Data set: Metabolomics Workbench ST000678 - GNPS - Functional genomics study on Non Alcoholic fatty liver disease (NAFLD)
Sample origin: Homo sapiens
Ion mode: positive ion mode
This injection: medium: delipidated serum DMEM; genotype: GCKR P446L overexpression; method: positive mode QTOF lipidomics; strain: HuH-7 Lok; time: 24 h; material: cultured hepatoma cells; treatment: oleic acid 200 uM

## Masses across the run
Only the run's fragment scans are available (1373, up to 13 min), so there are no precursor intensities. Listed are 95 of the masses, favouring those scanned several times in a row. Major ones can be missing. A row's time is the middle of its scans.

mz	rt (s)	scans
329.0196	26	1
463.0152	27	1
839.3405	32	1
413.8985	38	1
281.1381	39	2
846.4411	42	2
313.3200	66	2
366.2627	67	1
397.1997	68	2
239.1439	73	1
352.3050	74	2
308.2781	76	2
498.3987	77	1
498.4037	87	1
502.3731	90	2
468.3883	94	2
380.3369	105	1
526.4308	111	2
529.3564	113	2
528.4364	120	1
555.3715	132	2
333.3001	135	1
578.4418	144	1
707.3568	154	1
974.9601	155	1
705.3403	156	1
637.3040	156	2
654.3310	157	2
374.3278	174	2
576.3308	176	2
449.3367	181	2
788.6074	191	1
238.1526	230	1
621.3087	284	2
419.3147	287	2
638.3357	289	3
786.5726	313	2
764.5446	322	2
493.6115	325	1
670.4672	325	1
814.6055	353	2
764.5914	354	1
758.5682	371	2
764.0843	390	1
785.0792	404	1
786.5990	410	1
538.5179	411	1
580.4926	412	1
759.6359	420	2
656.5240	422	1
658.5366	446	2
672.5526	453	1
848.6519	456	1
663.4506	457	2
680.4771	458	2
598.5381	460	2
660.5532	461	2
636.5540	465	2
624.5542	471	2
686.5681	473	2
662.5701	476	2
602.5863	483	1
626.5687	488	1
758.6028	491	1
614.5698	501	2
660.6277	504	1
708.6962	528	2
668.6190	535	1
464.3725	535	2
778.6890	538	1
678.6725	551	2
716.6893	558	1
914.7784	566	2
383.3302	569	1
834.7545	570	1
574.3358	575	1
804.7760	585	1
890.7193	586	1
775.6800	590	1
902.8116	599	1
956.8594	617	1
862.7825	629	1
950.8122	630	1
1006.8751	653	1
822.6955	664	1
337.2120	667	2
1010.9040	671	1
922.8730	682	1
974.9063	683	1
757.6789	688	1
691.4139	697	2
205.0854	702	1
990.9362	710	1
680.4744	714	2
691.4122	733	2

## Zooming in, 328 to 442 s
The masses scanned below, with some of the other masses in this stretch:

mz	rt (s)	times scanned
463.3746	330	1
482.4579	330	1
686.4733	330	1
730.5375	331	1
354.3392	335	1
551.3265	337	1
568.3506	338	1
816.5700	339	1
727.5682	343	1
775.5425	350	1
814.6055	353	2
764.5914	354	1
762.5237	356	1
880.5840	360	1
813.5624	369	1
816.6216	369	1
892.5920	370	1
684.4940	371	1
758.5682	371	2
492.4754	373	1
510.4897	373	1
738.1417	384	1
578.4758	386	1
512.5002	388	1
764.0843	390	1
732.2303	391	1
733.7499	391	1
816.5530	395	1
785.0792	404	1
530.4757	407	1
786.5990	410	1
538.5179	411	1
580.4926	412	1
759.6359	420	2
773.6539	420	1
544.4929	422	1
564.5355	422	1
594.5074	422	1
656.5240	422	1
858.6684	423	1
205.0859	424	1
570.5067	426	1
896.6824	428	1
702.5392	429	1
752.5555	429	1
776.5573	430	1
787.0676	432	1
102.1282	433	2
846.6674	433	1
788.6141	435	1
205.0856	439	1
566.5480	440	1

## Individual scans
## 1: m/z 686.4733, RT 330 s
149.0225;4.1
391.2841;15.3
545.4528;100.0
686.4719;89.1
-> Level 3: PE 32:3 | C37H68NO8P | [M+H]+. Sum composition; the individual chains are not resolved.
Annotated peaks:
  149.0225 C8H5O3+
  391.2841 C24H39O4+
  686.4719 precursor

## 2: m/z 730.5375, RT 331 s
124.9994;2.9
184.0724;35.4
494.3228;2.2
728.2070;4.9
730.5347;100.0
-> Lipid: PC 32:2 (C40H76NO8P, [M+H]+).
Annotated peaks:
  124.9994 C2H6O4P+
  184.0724 C5H15NO4P+
  494.3228 C24H49NO7P+
  730.5347 precursor

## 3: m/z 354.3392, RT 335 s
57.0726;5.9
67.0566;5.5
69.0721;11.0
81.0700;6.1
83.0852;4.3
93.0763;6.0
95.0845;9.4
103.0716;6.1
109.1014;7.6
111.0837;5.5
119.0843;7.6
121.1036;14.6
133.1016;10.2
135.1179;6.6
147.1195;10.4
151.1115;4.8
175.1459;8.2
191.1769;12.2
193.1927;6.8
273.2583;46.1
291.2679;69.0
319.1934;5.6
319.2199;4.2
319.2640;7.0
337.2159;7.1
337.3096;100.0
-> By mass alone: 133.1016 C10H13+, 109.1014 C8H13+, 81.0700 C6H9+. No formula scored well. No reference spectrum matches.

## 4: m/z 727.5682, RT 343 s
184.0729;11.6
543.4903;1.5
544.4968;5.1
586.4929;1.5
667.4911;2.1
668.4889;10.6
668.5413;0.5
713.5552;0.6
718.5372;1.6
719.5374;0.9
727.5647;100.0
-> Level 3: SM 36:3;O2 | C41H79N2O6P | [M+H]+.
Annotated peaks:
  184.0729 C5H15NO4P+
  586.4929 C34H69NO4P+
  667.4911 C38H70NO6P+•
  668.5413 C39H75NO5P+
  713.5552 C40H78N2O6P+

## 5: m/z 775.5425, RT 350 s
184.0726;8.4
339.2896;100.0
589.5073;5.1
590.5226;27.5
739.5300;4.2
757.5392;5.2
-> Ion formula probably C42H80O10P+.
Annotated peaks:
  339.2896 C21H39O3+
  739.5300 C42H76O8P+
  757.5392 C42H78O9P+

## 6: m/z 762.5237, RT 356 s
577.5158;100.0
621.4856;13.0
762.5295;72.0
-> PS 34:1, C40H76NO10P, [M+H]+; phosphatidylserine by its class-specific fragments. Only the total of carbons and double bonds is known.
Annotated peaks:
  577.5158 C37H69O4+
  621.4856 C34H70O7P+
  762.5295 precursor

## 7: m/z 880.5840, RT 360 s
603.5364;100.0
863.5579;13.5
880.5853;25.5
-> Fragments are those of a phosphatidylinositol. Mass fits PI 36:2, C45H83O13P, as [M+NH4]+.
Annotated peaks:
  603.5364 C39H71O4+
  880.5853 precursor

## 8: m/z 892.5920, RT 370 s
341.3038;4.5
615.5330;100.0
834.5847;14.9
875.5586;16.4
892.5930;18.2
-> phosphatidylinositol; PI 37:3; C46H83O13P; [M+NH4]+. Only the total of carbons and double bonds is known.
Annotated peaks:
  341.3038 C21H41O3+
  615.5330 C40H71O4+
  834.5847 C44H85NO11P+
  892.5930 precursor

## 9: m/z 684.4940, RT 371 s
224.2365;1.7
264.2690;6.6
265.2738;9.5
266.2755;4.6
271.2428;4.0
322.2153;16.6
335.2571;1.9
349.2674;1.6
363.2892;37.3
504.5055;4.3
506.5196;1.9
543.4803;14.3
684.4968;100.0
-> Ion C38H71NO7P+, likely [M+H]+ of C38H70NO7P; structure open. (p = 0.97).
Annotated peaks:
  224.2365 C15H30N+
  264.2690 C18H34N+
  271.2428 C20H31+
  335.2571 C21H35O3+
  363.2892 C23H39O3+
  543.4803 C36H63O3+
  684.4968 precursor

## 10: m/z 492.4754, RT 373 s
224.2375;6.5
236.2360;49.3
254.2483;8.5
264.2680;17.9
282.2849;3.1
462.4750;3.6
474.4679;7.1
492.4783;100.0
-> Ion formula C32H62NO2+; adduct and structure open. (p = 1.00). Likely class: Sphingolipids.
Annotated peaks:
  224.2375 C15H30N+
  236.2360 C16H30N+
  254.2483 C16H32NO+
  264.2680 C18H34N+
  474.4679 C32H60NO+
  492.4783 precursor

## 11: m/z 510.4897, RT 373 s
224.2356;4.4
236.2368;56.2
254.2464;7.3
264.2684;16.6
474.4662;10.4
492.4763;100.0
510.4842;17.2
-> A weak lead: Cer 32:1;O2, C32H63NO3, [M+H]+. (p = 0.55).
Annotated peaks:
  236.2368 C16H30N+
  254.2464 C16H32NO+
  264.2684 C18H34N+
  474.4662 C32H60NO+
  492.4763 C32H62NO2+
  510.4842 precursor

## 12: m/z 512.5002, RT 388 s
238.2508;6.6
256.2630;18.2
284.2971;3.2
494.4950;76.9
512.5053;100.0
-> Lipid Cer 32:0;O2 (C32H65NO3, [M+H]+); chains and positions are not fixed. (p = 0.97).
Annotated peaks:
  256.2630 C16H34NO+
  494.4950 C32H64NO2+
  512.5053 precursor

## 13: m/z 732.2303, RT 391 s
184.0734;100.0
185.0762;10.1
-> No formula scored well. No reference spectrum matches.

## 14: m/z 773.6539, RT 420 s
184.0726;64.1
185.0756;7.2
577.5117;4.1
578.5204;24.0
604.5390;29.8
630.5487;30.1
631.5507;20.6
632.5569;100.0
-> SM 39:1;O2, C44H89N2O6P, [M+H]+; sphingomyelin by its class-specific fragments.
Annotated peaks:
  184.0726 C5H15NO4P+
  631.5507 C36H76N2O4P+

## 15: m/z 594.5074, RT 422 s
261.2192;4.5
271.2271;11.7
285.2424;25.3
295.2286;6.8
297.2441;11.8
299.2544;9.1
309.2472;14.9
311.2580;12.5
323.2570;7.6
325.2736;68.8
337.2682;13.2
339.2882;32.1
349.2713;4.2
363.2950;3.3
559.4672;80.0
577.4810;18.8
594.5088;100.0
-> Ion formula C36H68NO5+; adduct and structure open. (p = 0.98).
Annotated peaks:
  271.2271 C16H31O3+
  285.2424 C17H33O3+
  297.2441 C18H33O3+
  311.2580 C19H35O3+
  323.2570 C20H35O3+
  325.2736 C20H37O3+
  339.2882 C21H39O3+
  577.4810 C36H65O5+
  594.5088 precursor

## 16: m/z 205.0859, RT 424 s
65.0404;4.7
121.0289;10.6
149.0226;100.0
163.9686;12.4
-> [M+H-H2O]+ of C12H14O4; probably Monobutyl phthalate, CCCCOC(=O)c1ccccc1C(=O)O or a near isomer. (p = 0.83). Likely class: Benzene and substituted derivatives.
Annotated peaks:
  121.0289 C7H5O2+
  149.0226 C8H5O3+
Structure candidates for C12H14O4 [M+H-H2O]+, most likely first:
  Monobutyl phthalate, CCCCOC(=O)c1ccccc1C(=O)O: 0.39
  other: 0.61

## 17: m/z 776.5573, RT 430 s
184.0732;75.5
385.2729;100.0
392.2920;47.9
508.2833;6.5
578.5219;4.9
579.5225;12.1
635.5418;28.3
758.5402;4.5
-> Ion formula C45H79NO7P+; adduct and structure open. (p = 0.98). Likely class: Glycerophospholipids.
Annotated peaks:
  184.0732 C5H15NO4P+
  392.2920 C20H43NO4P+
  508.2833 C27H43NO6P+
  635.5418 C43H71O3+

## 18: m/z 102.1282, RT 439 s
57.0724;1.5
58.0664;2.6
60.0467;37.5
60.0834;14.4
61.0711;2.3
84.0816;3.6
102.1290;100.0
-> Ion formula probably C6H16N+.

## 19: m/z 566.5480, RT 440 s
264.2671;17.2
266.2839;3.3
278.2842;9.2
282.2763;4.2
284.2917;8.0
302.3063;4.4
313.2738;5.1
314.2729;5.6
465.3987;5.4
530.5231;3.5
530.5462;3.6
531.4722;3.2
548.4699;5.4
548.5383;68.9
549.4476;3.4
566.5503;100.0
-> Ion C36H72NO3+, likely [M+H]+ of C36H71NO3; structure open. (p = 0.90). Likely class: Sphingolipids. This scan alone may not settle the call.
Annotated peaks:
  264.2671 C18H34N+
  266.2839 C18H36N+
  278.2842 C19H36N+
  302.3063 C18H40NO2+
  313.2738 C19H37O3+
  548.5383 C36H70NO2+
  566.5503 precursor

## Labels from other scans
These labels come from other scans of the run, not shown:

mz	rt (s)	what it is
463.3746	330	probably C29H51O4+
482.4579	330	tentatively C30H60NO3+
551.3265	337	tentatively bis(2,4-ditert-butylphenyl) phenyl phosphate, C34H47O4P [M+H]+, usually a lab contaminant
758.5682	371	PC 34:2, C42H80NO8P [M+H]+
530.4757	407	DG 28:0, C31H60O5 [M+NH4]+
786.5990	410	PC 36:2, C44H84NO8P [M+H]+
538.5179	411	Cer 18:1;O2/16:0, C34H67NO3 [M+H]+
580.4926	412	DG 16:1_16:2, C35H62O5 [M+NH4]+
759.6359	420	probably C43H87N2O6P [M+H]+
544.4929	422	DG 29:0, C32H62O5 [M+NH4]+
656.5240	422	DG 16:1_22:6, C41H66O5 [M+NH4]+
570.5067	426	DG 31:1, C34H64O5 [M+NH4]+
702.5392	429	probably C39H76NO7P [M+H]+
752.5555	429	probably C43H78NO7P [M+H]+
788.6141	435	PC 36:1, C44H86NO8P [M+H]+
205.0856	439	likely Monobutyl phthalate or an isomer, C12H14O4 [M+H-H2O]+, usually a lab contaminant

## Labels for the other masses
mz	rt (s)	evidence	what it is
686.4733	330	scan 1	PE 32:3, C37H68NO8P [M+H]+
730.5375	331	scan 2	PC 32:2, C40H76NO8P [M+H]+
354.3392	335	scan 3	no label
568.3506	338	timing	probably [M+NH4]+ of the molecule that gives 551.3265 (tentatively bis(2,4-ditert-butylphenyl) phenyl phosphate), usually a lab contaminant
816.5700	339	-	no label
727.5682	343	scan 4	SM 36:3;O2, C41H79N2O6P [M+H]+
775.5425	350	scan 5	tentatively C42H80O10P+
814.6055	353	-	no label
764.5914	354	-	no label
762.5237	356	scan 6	PS 34:1, C40H76NO10P [M+H]+
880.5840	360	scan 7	PI 36:2, C45H83O13P [M+NH4]+
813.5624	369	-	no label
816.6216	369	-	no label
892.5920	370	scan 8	PI 37:3, C46H83O13P [M+NH4]+
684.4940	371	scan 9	probably C38H70NO7P [M+H]+
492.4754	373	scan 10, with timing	probably [M+H-H2O]+ of the molecule that gives 510.4897 (tentatively Cer 32:1;O2)
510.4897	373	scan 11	tentatively Cer 32:1;O2, C32H63NO3 [M+H]+
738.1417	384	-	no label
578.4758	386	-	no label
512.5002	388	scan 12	Cer 32:0;O2, C32H65NO3 [M+H]+
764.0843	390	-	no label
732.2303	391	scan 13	no label
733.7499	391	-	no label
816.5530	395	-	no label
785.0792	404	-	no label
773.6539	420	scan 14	SM 39:1;O2, C44H89N2O6P [M+H]+
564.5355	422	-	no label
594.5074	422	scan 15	C36H68NO5+
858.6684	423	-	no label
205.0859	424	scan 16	likely Monobutyl phthalate or an isomer, C12H14O4 [M+H-H2O]+, usually a lab contaminant
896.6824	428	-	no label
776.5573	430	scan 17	C45H79NO7P+
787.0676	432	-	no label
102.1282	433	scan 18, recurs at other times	tentatively C6H16N+ (perhaps background, or a peak's tail)
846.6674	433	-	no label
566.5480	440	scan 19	probably C36H71NO3 [M+H]+

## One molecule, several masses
- At 337 s, 2 masses probably come from one molecule, tentatively bis(2,4-ditert-butylphenyl) phenyl phosphate (C34H47O4P), usually a lab contaminant: 551.3265 [M+H]+ and 568.3506 [M+NH4]+.
- At 373 s, 2 masses probably come from one molecule, tentatively Cer 32:1;O2 (C32H63NO3): 510.4897 [M+H]+ and 492.4754 [M+H-H2O]+.